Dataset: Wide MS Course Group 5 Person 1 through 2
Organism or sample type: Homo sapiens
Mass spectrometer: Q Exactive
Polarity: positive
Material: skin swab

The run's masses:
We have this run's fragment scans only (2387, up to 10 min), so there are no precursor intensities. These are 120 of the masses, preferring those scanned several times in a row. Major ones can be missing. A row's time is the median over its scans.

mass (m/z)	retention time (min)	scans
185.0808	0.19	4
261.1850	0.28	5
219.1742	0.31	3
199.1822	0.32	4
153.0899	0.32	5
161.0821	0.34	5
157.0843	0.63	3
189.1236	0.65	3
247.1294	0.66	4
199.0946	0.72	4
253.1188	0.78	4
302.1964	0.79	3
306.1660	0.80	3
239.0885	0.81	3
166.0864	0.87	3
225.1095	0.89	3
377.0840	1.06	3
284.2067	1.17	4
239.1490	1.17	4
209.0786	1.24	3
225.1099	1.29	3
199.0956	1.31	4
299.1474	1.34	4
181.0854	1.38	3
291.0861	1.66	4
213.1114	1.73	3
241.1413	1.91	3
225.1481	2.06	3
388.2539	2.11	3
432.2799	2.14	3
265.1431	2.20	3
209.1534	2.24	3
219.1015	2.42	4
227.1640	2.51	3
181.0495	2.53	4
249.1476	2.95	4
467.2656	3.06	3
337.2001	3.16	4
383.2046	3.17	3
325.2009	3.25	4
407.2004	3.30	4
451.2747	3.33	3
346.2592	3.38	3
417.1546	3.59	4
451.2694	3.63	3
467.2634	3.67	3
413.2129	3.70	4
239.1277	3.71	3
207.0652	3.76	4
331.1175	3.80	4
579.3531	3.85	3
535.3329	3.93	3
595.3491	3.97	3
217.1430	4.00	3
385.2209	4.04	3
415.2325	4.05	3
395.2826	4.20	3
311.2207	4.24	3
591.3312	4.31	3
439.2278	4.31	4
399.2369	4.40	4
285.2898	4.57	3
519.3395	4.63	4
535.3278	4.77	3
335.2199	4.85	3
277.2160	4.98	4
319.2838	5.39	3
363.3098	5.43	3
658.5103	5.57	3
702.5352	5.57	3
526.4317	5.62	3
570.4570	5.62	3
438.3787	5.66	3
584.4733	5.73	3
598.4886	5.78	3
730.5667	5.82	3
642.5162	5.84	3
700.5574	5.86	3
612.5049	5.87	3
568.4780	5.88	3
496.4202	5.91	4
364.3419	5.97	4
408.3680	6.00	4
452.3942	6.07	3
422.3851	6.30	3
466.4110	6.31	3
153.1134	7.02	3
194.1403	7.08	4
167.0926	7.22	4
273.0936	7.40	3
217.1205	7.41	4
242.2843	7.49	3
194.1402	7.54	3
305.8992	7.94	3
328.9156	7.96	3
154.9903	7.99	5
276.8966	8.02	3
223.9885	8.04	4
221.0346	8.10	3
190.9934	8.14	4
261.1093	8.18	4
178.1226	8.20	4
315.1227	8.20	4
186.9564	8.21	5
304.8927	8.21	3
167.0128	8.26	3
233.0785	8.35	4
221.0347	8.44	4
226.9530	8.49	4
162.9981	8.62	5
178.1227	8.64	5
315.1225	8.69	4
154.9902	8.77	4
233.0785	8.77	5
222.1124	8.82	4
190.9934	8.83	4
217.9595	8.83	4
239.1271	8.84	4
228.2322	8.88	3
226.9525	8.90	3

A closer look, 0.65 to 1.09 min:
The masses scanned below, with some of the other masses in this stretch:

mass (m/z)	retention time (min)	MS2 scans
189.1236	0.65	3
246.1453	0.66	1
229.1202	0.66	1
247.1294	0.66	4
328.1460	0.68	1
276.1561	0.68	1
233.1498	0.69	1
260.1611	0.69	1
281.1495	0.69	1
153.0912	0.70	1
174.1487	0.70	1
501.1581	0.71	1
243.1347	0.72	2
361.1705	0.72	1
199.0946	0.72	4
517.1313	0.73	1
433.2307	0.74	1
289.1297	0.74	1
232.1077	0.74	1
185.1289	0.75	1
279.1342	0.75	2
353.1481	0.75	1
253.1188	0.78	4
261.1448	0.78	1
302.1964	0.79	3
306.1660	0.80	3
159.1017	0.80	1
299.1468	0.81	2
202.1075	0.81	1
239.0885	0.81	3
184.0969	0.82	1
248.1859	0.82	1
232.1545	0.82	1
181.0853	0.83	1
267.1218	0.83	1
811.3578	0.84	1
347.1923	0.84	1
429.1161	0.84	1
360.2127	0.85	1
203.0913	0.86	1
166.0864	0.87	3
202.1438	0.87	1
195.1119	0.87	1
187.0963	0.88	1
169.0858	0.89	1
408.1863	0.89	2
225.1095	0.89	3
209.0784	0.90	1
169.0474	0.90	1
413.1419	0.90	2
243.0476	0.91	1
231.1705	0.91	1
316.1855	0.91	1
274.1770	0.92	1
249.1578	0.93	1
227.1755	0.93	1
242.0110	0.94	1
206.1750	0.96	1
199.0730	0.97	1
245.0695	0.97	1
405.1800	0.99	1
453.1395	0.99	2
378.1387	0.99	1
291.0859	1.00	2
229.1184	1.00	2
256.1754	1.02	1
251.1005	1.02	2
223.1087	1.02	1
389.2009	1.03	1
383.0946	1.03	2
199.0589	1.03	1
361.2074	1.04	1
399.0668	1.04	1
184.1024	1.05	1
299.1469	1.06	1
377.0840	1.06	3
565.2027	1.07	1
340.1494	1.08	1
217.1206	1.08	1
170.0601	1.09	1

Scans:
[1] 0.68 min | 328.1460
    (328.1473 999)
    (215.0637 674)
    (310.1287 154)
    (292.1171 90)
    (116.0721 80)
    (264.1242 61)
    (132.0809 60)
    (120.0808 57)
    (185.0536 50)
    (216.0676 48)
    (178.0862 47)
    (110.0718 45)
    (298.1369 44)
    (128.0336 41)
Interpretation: Ion formula probably C12H23N3NaO6+. Confidence 0.51.
Fragment ions: 328.1473 = precursor; 298.1369 = C11H21N3NaO5+; 215.0637 = C6H12N2NaO5+; 185.0536 = C5H10N2NaO4+; 178.0862 = C10H12NO2+; 132.0809 = C9H10N+; 128.0336 = C5H6NO3+; 120.0808 = C8H10N+; 110.0718 = C5H8N3+

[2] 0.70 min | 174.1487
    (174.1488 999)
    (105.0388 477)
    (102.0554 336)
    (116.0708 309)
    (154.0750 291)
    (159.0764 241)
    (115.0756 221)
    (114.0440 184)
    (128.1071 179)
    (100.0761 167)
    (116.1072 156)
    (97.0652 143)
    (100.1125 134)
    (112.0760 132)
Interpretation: Ion C9H20NO2+, likely [M+H]+ of C9H19NO2; structure open. Confidence 0.72.
Fragment ions: 174.1488 = precursor; 128.1071 = C7H14NO+; 116.1072 = C6H14NO+; 116.0708 = C5H10NO2+; 115.0756 = C6H11O2+; 112.0760 = C6H10NO+; 102.0554 = C4H8NO2+; 100.1125 = C6H14N+; 100.0761 = C5H10NO+; 97.0652 = C6H9O+

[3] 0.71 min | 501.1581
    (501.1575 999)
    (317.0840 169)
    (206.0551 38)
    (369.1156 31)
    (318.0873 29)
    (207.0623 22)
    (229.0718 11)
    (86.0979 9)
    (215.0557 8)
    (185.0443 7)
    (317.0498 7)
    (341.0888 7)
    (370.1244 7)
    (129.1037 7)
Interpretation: [M+Na]+ of C20H30O13; a weak lead is COc1cc(OC)c(OC2OC(COC3OCC(O)(CO)C3O)C(O)C(O)C2O)c(OC)c1 or something close to it. Confidence 0.50.
Fragment ions: 501.1575 = precursor; 369.1156 = C15H22NaO9+; 317.0840 = C11H18NaO9+; 317.0498 = C12H13O10+; 229.0718 = C10H13O6+; 215.0557 = C9H11O6+; 207.0623 = C9H12NaO4+; 206.0551 = C9H11NaO4+•; 185.0443 = C8H9O5+

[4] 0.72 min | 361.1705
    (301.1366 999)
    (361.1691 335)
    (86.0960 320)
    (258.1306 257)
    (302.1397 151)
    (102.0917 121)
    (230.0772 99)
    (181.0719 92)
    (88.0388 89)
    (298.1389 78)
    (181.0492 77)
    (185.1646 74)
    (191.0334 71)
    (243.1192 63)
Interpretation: Small ions: 102.0917 C5H12NO+, 88.0388 C3H6NO2+, 86.0960 C5H12N+.

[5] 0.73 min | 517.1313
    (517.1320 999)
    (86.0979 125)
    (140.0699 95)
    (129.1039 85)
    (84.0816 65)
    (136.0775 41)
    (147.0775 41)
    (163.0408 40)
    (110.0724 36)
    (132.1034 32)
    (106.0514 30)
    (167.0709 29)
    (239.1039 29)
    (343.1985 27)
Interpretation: Appears at about the same time as scan 3, and together they fit one molecule, C20H30O13, as [M+Na]+ there and [M+K]+ here. From this scan alone: Small ions: 167.0709 C9H11O3+, 84.0816 C5H10N+.

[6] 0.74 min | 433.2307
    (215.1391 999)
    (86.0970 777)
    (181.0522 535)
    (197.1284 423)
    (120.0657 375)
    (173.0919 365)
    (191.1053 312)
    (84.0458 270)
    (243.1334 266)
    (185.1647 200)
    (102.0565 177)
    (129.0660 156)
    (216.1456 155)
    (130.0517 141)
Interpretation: Small ions: 173.0919 C7H13N2O3+, 129.0660 C5H9N2O2+, 120.0657 C4H10NO3+, 86.0970 C5H12N+.

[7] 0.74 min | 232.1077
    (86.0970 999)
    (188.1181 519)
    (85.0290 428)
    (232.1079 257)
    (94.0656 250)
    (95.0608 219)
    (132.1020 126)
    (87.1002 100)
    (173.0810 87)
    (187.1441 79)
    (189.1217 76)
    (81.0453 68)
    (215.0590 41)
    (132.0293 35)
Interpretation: Ion formula probably C12H14N3O2+. The call may need more than this one scan. Confidence 0.82.
Fragment ions: 232.1079 = precursor; 188.1181 = C11H14N3+; 95.0608 = C5H7N2+; 94.0656 = C6H8N+; 85.0290 = C4H5O2+; 81.0453 = C4H5N2+

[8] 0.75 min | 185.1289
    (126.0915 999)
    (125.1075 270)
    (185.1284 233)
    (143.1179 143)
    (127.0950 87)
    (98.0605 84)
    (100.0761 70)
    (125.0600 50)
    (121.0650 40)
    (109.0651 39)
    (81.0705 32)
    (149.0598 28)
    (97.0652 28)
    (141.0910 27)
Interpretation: Ion C9H17N2O2+, likely [M+H]+ of C9H16N2O2; structure open. Confidence 0.82.
Fragment ions: 185.1284 = precursor; 143.1179 = C7H15N2O+; 126.0915 = C7H12NO+; 125.1075 = C7H13N2+; 125.0600 = C7H9O2+; 121.0650 = C8H9O+; 100.0761 = C5H10NO+; 98.0605 = C5H8NO+
Ranked candidates for C9H16N2O2 [M+H]+: N-[3-(2-oxopyrrolidin-1-yl)propyl]acetamide, CC(=O)NCCCN1CCCC1=O, p=0.47; something else, p=0.53

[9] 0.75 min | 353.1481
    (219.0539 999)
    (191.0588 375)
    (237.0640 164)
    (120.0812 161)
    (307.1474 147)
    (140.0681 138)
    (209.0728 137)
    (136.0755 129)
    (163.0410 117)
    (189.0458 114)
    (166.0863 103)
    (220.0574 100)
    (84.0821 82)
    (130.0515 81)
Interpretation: [2M+Na]+ of C9H11NO2, probably Phenylalanine, NC(Cc1ccccc1)C(=O)O. Another ion of the same compound would help confirm this. Confidence 0.82.
Fragment ions: 237.0640 = C12H10N2NaO2+; 219.0539 = C12H8N2NaO+; 191.0588 = C11H8N2Na+; 166.0863 = C9H12NO2+; 140.0681 = C5H11NNaO2+; 136.0755 = C8H10NO+; 120.0812 = C8H10N+ phenylalanine immonium

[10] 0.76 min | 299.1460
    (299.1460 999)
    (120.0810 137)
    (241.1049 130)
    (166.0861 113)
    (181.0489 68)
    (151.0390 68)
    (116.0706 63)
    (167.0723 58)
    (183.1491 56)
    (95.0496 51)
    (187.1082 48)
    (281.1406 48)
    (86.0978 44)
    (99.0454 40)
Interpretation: Small ions: 116.0706 C5H10NO2+, 95.0496 C6H7O+.

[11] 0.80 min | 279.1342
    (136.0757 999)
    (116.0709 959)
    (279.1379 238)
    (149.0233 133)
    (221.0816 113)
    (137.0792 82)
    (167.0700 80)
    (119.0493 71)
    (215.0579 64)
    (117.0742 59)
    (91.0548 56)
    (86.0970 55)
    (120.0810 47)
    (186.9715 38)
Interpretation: Level 3: C14H18N2O4 | [M+H]+ | tyrosyl-proline or isomer | NC(Cc1ccc(O)cc1)C(=O)N1CCCC1C(=O)O.
Fragment ions: 149.0233 = C8H5O3+; 136.0757 = C8H10NO+; 120.0810 = C8H10N+; 119.0493 = C8H7O+; 116.0709 = C5H10NO2+; 91.0548 = C7H7+; 86.0970 = C5H12N+

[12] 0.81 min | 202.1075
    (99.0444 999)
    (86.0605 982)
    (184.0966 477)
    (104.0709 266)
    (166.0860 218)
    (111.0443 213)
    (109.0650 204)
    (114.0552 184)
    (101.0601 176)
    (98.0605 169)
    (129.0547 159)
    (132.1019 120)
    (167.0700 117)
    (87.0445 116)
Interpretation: Ion formula C9H16NO4+; adduct and structure open. May be an in-source fragment. Confidence 1.00.
Fragment ions: 184.0966 = C9H14NO3+; 167.0700 = C9H11O3+; 166.0860 = C9H12NO2+; 132.1019 = C6H14NO2+; 129.0547 = C6H9O3+; 114.0552 = C5H8NO2+; 111.0443 = C6H7O2+; 109.0650 = C7H9O+; 104.0709 = C4H10NO2+; 101.0601 = C5H9O2+; 99.0444 = C5H7O2+; 98.0605 = C5H8NO+; 87.0445 = C4H7O2+; 86.0605 = C4H8NO+

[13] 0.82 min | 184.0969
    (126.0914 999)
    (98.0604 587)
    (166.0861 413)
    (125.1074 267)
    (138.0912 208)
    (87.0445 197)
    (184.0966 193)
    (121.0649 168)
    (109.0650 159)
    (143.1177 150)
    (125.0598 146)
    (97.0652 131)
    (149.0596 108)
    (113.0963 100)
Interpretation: Ion formula C9H14NO3+; adduct and structure open. Confidence 0.99.
Fragment ions: 184.0966 = precursor; 166.0861 = C9H12NO2+; 149.0596 = C9H9O2+; 138.0912 = C8H12NO+; 126.0914 = C7H12NO+; 125.0598 = C7H9O2+; 121.0649 = C8H9O+; 113.0963 = C7H13O+; 109.0650 = C7H9O+; 98.0604 = C5H8NO+; 97.0652 = C6H9O+; 87.0445 = C4H7O2+

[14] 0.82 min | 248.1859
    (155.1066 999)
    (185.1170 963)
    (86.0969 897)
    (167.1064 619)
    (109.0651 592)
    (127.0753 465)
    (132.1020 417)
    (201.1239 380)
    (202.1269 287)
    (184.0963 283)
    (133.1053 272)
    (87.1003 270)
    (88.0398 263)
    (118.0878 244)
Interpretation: Ion formula probably C12H26NO4+.

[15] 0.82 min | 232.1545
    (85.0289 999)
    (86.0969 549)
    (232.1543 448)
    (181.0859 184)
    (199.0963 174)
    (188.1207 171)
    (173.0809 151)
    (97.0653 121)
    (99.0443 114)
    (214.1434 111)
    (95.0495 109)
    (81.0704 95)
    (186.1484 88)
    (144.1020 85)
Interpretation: Fragments are those of a acylcarnitine. Mass fits CAR 4:0, C11H21NO4, as [M+H]+.
Fragment ions: 232.1543 = precursor; 214.1434 = C11H20NO3+; 186.1484 = C10H20NO2+; 173.0809 = C8H13O4+; 144.1020 = C7H14NO2+; 99.0443 = C5H7O2+; 97.0653 = C6H9O+; 95.0495 = C6H7O+; 86.0969 = C5H12N+; 85.0289 = C4H5O2+; 81.0704 = C6H9+

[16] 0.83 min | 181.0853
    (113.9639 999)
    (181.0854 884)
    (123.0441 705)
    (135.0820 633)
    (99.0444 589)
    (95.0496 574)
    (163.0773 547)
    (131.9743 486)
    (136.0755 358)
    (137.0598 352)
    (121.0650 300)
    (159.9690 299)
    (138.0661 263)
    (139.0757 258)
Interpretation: Ion formula C10H13O3+; adduct and structure open.

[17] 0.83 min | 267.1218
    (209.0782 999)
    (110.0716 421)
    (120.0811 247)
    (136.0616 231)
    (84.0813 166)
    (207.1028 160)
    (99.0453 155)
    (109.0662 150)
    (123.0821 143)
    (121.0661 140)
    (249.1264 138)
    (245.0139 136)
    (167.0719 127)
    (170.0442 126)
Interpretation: Small ions: 120.0811 C8H10N+, 84.0813 C5H10N+.

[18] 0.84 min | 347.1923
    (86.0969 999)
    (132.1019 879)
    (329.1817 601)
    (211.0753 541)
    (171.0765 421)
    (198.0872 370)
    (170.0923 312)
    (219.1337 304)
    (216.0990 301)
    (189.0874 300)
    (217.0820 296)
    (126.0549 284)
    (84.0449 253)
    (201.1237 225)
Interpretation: Ion C14H27N4O6+, likely [M+H]+ of C14H26N4O6; structure open. Confidence 0.94.
Fragment ions: 329.1817 = C14H25N4O5+; 219.1337 = C9H19N2O4+; 217.0820 = C8H13N2O5+; 201.1237 = C9H17N2O3+; 198.0872 = C8H12N3O3+; 189.0874 = C7H13N2O4+; 171.0765 = C7H11N2O3+; 170.0923 = C7H12N3O2+; 132.1019 = C6H14NO2+; 126.0549 = C6H8NO2+; 86.0969 = C5H12N+; 84.0449 = C4H6NO+

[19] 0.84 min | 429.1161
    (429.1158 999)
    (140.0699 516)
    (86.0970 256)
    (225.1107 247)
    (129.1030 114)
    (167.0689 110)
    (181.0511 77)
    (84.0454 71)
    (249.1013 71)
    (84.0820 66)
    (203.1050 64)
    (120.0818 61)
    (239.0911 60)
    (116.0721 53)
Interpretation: Small ions: 129.1030 C6H13N2O+, 86.0970 C5H12N+.

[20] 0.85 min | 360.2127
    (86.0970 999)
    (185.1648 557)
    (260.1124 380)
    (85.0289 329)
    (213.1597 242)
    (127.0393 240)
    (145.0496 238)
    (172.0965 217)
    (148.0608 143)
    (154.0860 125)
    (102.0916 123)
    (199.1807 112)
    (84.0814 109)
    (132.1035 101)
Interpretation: Ion C16H30N3O6+, likely [M+H]+ of C16H29N3O6; structure open. Confidence 0.99.
Fragment ions: 260.1124 = C11H18NO6+; 213.1597 = C11H21N2O2+; 199.1807 = C11H23N2O+; 185.1648 = C10H21N2O+; 172.0965 = C8H14NO3+; 154.0860 = C8H12NO2+; 148.0608 = C5H10NO4+; 145.0496 = C6H9O4+; 127.0393 = C6H7O3+; 102.0916 = C5H12NO+; 86.0970 = C5H12N+; 85.0289 = C4H5O2+; 84.0814 = C5H10N+

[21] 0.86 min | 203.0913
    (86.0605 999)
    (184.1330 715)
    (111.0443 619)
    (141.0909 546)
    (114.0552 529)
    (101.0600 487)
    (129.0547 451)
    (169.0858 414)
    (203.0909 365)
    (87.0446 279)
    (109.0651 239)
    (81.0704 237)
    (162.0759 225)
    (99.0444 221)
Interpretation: Small ions: 141.0909 C8H13O2+, 129.0547 C6H9O3+, 111.0443 C6H7O2+, 109.0651 C7H9O+, 101.0600 C5H9O2+, 99.0444 C5H7O2+, 87.0446 C4H7O2+, 86.0605 C4H8NO+, 81.0704 C6H9+.

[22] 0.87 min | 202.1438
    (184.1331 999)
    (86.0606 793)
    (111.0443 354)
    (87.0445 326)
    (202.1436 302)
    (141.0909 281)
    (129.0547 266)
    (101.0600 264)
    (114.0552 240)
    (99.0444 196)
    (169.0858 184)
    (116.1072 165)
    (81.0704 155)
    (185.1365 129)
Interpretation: Ion C10H20NO3+, likely [M+H]+ of C10H19NO3; structure open. Confidence 0.89.
Fragment ions: 202.1436 = precursor; 184.1331 = C10H18NO2+; 141.0909 = C8H13O2+; 129.0547 = C6H9O3+; 116.1072 = C6H14NO+; 114.0552 = C5H8NO2+; 111.0443 = C6H7O2+; 101.0600 = C5H9O2+; 99.0444 = C5H7O2+; 87.0445 = C4H7O2+; 86.0606 = C4H8NO+; 81.0704 = C6H9+

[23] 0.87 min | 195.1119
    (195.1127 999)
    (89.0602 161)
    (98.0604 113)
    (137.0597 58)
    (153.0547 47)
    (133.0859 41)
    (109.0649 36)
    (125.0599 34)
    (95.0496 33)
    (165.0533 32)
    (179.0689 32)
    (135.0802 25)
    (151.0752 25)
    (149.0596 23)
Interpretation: Ion formula C10H15N2O2+; adduct and structure open. Confidence 0.90.
Fragment ions: 195.1127 = precursor; 151.0752 = C9H11O2+; 149.0596 = C9H9O2+; 137.0597 = C8H9O2+; 135.0802 = C9H11O+; 125.0599 = C7H9O2+; 109.0649 = C7H9O+; 98.0604 = C5H8NO+; 95.0496 = C6H7O+

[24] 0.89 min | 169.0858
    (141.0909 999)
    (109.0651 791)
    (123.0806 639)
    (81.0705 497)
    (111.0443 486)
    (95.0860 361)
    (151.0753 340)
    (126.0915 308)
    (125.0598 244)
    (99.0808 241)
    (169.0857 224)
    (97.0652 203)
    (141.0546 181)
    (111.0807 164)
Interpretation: Ion formula C9H13O3+; adduct and structure open. Confidence 1.00.
Fragment ions: 169.0857 = precursor; 151.0753 = C9H11O2+; 141.0909 = C8H13O2+; 141.0546 = C7H9O3+; 125.0598 = C7H9O2+; 111.0807 = C7H11O+; 111.0443 = C6H7O2+; 109.0651 = C7H9O+; 99.0808 = C6H11O+; 97.0652 = C6H9O+; 95.0860 = C7H11+; 81.0705 = C6H9+
Ranked candidates: 4,7-dioxononanoic acid, CCC(=O)CCC(=O)CCC(=O)O as [M+H-H2O]+, p=0.07; Epoxyoxophorone, CC1(C)CC(=O)C2OC2(C)C1=O as [M+H]+, p=0.04; something else, p=0.89

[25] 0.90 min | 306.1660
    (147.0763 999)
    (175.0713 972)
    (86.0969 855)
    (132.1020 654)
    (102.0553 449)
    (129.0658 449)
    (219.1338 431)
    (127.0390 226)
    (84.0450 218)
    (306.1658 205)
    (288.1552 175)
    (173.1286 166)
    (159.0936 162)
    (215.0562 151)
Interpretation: Ion C12H24N3O6+, likely [M+H]+ of C12H23N3O6; structure open. Confidence 0.98.
Fragment ions: 306.1658 = precursor; 288.1552 = C12H22N3O5+; 219.1338 = C9H19N2O4+; 175.0713 = C6H11N2O4+; 173.1286 = C8H17N2O2+; 147.0763 = C5H11N2O3+; 132.1020 = C6H14NO2+; 129.0658 = C5H9N2O2+; 127.0390 = C6H7O3+; 102.0553 = C4H8NO2+; 86.0969 = C5H12N+; 84.0450 = C4H6NO+
Ranked candidates for C12H23N3O6 [M+H]+: Ser-Ser-Leu, CC(C)CC(NC(=O)C(CO)NC(=O)C(N)CO)C(=O)O, p=0.14; Ser-Ser-Ile, CCC(C)C(NC(=O)C(CO)NC(=O)C(N)CO)C(=O)O, p=0.07; something else, p=0.79

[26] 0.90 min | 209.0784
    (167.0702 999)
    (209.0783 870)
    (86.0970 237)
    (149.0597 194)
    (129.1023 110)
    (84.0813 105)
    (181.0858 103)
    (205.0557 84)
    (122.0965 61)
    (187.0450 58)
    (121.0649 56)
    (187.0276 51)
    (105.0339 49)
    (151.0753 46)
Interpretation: Small ions: 129.1023 C6H13N2O+.

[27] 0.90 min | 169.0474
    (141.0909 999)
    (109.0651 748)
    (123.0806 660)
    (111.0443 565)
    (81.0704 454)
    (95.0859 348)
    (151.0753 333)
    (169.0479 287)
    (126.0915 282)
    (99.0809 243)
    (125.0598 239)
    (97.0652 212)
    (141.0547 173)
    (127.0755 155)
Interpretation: Ion formula probably C6H10NaO4+. The call may need more than this one scan. Some main peaks are unassigned, so the spectrum may be mixed.

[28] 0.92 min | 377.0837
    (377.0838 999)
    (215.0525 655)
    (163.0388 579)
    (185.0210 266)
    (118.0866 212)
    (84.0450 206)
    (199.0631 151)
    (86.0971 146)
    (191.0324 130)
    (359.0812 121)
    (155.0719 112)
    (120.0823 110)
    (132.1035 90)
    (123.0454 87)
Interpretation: Small ions: 118.0866 C5H12NO2+, 86.0971 C5H12N+, 84.0450 C4H6NO+.

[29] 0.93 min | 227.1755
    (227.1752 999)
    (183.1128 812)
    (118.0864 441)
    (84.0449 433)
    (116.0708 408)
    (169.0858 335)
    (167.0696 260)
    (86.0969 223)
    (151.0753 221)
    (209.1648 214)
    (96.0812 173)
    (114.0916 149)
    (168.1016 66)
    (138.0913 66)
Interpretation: Ion formula C12H23N2O2+; adduct and structure open. Confidence 0.93.
Fragment ions: 227.1752 = precursor; 209.1648 = C12H21N2O+; 183.1128 = C9H15N2O2+; 168.1016 = C9H14NO2+; 138.0913 = C8H12NO+; 118.0864 = C5H12NO2+; 116.0708 = C5H10NO2+; 114.0916 = C6H12NO+; 96.0812 = C6H10N+; 86.0969 = C5H12N+; 84.0449 = C4H6NO+

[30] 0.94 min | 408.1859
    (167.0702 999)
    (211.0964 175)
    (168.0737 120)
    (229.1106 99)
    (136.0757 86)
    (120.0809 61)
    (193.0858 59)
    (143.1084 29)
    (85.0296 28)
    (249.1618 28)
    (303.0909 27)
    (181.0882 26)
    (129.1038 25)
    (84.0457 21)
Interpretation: [M+NH4]+ of C17H26O10; a weak lead is COc1cc(CC(O)CO)cc(OC)c1OC1OC(CO)C(O)C(O)C1O or something close to it. Confidence 0.52.
Fragment ions: 211.0964 = C11H15O4+; 193.0858 = C11H13O3+; 167.0702 = C9H11O3+

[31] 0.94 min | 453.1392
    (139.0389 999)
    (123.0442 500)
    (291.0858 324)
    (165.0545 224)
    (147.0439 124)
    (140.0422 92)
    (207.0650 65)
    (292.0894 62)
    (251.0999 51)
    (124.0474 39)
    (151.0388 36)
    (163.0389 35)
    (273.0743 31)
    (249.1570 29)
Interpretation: [M+H]+ of C21H24O11; a weak lead is Catechin 7-O-glucopyranoside, OCC1OC(Oc2cc(O)c3c(c2)OC(c2ccc(O)c(O)c2)C(O)C3)C(O)C(O)C1O or something close to it. Confidence 0.50.
Fragment ions: 291.0858 = C15H15O6+; 207.0650 = C11H11O4+; 165.0545 = C9H9O3+; 147.0439 = C9H7O2+; 139.0389 = C7H7O3+; 123.0442 = C7H7O2+

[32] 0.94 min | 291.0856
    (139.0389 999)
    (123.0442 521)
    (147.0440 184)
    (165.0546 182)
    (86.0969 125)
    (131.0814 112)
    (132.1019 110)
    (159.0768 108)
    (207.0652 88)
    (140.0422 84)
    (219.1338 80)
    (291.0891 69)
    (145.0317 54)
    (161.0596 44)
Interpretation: Small ions: 159.0768 C6H11N2O3+, 139.0389 C7H7O3+, 132.1019 C6H14NO2+, 131.0814 C5H11N2O2+, 123.0442 C7H7O2+, 86.0969 C5H12N+.

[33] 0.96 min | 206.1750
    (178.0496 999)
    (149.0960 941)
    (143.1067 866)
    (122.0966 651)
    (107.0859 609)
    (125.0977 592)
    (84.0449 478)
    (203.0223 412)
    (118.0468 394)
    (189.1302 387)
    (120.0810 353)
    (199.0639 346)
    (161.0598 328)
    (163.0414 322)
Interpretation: Ion formula probably C10H24NO3+. Some main peaks are unassigned, so the spectrum may be mixed.

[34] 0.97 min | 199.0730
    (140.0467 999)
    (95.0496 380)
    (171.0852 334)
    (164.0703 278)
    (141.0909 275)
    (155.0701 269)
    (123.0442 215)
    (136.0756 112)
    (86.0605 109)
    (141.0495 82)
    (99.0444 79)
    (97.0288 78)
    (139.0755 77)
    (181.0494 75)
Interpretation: Small ions: 155.0701 C8H11O3+, 136.0756 C8H10NO+, 123.0442 C7H7O2+, 99.0444 C5H7O2+, 97.0288 C5H5O2+, 95.0496 C6H7O+, 86.0605 C4H8NO+.

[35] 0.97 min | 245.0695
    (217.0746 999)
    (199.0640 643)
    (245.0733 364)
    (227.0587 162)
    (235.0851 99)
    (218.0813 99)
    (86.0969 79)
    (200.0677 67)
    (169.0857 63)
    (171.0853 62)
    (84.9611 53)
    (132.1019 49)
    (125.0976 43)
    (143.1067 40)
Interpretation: Likely metal adduct ion. Confidence 0.85.

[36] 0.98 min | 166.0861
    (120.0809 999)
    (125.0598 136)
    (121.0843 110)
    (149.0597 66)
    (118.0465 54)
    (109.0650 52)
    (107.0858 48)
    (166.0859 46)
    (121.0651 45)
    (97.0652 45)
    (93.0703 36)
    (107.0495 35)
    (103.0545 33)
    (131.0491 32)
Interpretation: Ion formula C9H12NO2+; adduct and structure open. May be an in-source fragment. Confidence 1.00.
Fragment ions: 166.0859 = precursor; 149.0597 = C9H9O2+; 125.0598 = C7H9O2+; 121.0651 = C8H9O+; 120.0809 = C8H10N+; 109.0650 = C7H9O+; 107.0858 = C8H11+; 97.0652 = C6H9O+

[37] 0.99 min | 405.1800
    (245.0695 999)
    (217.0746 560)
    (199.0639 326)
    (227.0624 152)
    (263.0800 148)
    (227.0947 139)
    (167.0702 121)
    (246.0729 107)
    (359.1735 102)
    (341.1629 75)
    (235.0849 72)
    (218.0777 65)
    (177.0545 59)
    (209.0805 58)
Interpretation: Ranked ion formulas (unconfirmed): C16H29N4O6S+, score 0.19. Losses from the precursor: CH2O2 to 359.1735.

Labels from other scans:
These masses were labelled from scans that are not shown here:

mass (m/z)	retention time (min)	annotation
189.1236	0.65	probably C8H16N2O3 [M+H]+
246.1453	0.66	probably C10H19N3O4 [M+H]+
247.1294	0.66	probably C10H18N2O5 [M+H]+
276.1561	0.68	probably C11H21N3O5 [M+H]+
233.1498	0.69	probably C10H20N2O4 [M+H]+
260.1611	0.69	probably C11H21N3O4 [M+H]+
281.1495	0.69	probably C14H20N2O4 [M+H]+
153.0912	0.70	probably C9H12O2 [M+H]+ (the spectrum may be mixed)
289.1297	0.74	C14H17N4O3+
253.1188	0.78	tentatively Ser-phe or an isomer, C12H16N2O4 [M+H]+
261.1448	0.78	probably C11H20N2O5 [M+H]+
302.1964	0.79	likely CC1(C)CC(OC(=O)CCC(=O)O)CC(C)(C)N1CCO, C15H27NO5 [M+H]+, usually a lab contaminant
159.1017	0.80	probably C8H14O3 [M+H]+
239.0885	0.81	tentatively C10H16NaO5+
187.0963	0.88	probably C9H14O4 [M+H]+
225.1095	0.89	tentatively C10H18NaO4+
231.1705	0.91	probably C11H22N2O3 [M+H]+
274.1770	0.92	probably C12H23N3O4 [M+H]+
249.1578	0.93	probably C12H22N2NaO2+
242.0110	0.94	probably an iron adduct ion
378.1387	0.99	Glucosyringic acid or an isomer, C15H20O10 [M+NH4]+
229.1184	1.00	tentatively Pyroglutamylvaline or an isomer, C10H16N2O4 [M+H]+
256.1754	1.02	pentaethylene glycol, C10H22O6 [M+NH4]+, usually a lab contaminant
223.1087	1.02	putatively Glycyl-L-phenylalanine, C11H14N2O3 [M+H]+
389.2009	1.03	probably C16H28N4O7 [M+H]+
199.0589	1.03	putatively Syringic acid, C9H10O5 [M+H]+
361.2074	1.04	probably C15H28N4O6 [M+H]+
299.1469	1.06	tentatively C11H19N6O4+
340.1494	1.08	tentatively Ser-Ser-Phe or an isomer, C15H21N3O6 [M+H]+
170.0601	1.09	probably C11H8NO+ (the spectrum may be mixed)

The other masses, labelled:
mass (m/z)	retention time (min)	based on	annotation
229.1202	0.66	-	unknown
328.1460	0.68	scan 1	tentatively C12H23N3NaO6+
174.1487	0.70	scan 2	probably C9H19NO2 [M+H]+
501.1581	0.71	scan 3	tentatively COc1cc(OC)c(OC2OC(COC3OCC(O)(CO)C3O)C(O)C(O)C2O)c(OC)c1 or an isomer, C20H30O13 [M+Na]+
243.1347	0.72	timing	probably [M+H-NH3]+ of the molecule that gives 260.1611 (C11H21N3O4)
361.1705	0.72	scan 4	unknown
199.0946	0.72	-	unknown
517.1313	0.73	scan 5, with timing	probably [M+K]+ of the molecule that gives 501.1581 (C20H30O13)
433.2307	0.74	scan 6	unknown
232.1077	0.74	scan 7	tentatively C12H14N3O2+
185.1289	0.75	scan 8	probably C9H16N2O2 [M+H]+
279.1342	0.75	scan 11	tentatively tyrosyl-proline or an isomer, C14H18N2O4 [M+H]+
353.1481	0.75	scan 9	likely Phenylalanine, C9H11NO2 [2M+Na]+
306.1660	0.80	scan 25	probably C12H23N3O6 [M+H]+
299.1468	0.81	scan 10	unknown
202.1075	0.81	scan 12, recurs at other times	C9H16NO4+ (perhaps background, or a peak's tail)
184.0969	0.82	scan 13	C9H14NO3+
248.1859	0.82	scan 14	tentatively C12H26NO4+
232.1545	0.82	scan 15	CAR 4:0, C11H21NO4 [M+H]+
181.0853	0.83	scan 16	probably C10H13O3+
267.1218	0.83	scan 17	unknown
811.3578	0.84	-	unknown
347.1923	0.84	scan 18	probably C14H26N4O6 [M+H]+
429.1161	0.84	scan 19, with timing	probably [M+K]+ of the molecule that gives 408.1863 (tentatively COc1cc(CC(O)CO)cc(OC)c1OC1OC(CO)C(O)C(O)C1O or an isomer)
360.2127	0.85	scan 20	probably C16H29N3O6 [M+H]+
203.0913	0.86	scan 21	unknown
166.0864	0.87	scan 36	C9H12NO2+
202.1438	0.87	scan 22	probably C10H19NO3 [M+H]+
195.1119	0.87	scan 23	C10H15N2O2+
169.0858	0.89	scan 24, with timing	probably [M+H-H2O]+ of the molecule that gives 187.0963 (C9H14O4)
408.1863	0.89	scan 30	tentatively COc1cc(CC(O)CO)cc(OC)c1OC1OC(CO)C(O)C(O)C1O or an isomer, C17H26O10 [M+NH4]+
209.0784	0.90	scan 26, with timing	probably [M+Na]+ of the molecule that gives 187.0963 (C9H14O4)
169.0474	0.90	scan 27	tentatively C6H10NaO4+ (the spectrum may be mixed)
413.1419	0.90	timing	probably [M+Na]+ of the molecule that gives 408.1863 (tentatively COc1cc(CC(O)CO)cc(OC)c1OC1OC(CO)C(O)C(O)C1O or an isomer)
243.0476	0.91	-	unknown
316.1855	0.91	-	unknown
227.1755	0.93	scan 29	C12H23N2O2+
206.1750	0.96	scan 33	tentatively C10H24NO3+ (the spectrum may be mixed)
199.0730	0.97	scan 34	unknown
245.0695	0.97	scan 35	probably a metal adduct ion
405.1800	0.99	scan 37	unknown
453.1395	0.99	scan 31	tentatively Catechin 7-O-glucopyranoside or an isomer, C21H24O11 [M+H]+
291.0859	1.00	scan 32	unknown
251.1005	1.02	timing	probably [M+Na]+ of the molecule that gives 229.1184 (tentatively Pyroglutamylvaline or an isomer)
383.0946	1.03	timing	probably [M+Na]+ of the molecule that gives 378.1387 (Glucosyringic acid or an isomer)
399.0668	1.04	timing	probably [M+K]+ of the molecule that gives 378.1387 (Glucosyringic acid or an isomer)
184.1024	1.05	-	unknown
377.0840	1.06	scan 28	unknown
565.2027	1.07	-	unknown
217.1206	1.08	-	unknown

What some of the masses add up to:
- At 0.69 min, 2 masses probably come from one molecule, C11H21N3O4: 260.1611 [M+H]+ and 243.1347 [M+H-NH3]+.
- At 0.71 min, 2 masses probably come from one molecule, tentatively COc1cc(OC)c(OC2OC(COC3OCC(O)(CO)C3O)C(O)C(O)C2O)c(OC)c1 or an isomer (C20H30O13): 501.1581 [M+Na]+ and 517.1313 [M+K]+.
- At 0.88 min, 3 masses probably come from one molecule, C9H14O4: 187.0963 [M+H]+, 209.0784 [M+Na]+ and 169.0858 [M+H-H2O]+.
- At 0.89 min, 3 masses probably come from one molecule, tentatively COc1cc(CC(O)CO)cc(OC)c1OC1OC(CO)C(O)C(O)C1O or an isomer (C17H26O10): 408.1863 [M+NH4]+, 413.1419 [M+Na]+ and 429.1161 [M+K]+.
- At 0.99 min, 3 masses probably come from one molecule, Glucosyringic acid or an isomer (C15H20O10): 378.1387 [M+NH4]+, 383.0946 [M+Na]+ and 399.0668 [M+K]+.
- At 1.00 min, 2 masses probably come from one molecule, tentatively Pyroglutamylvaline or an isomer (C10H16N2O4): 229.1184 [M+H]+ and 251.1005 [M+Na]+.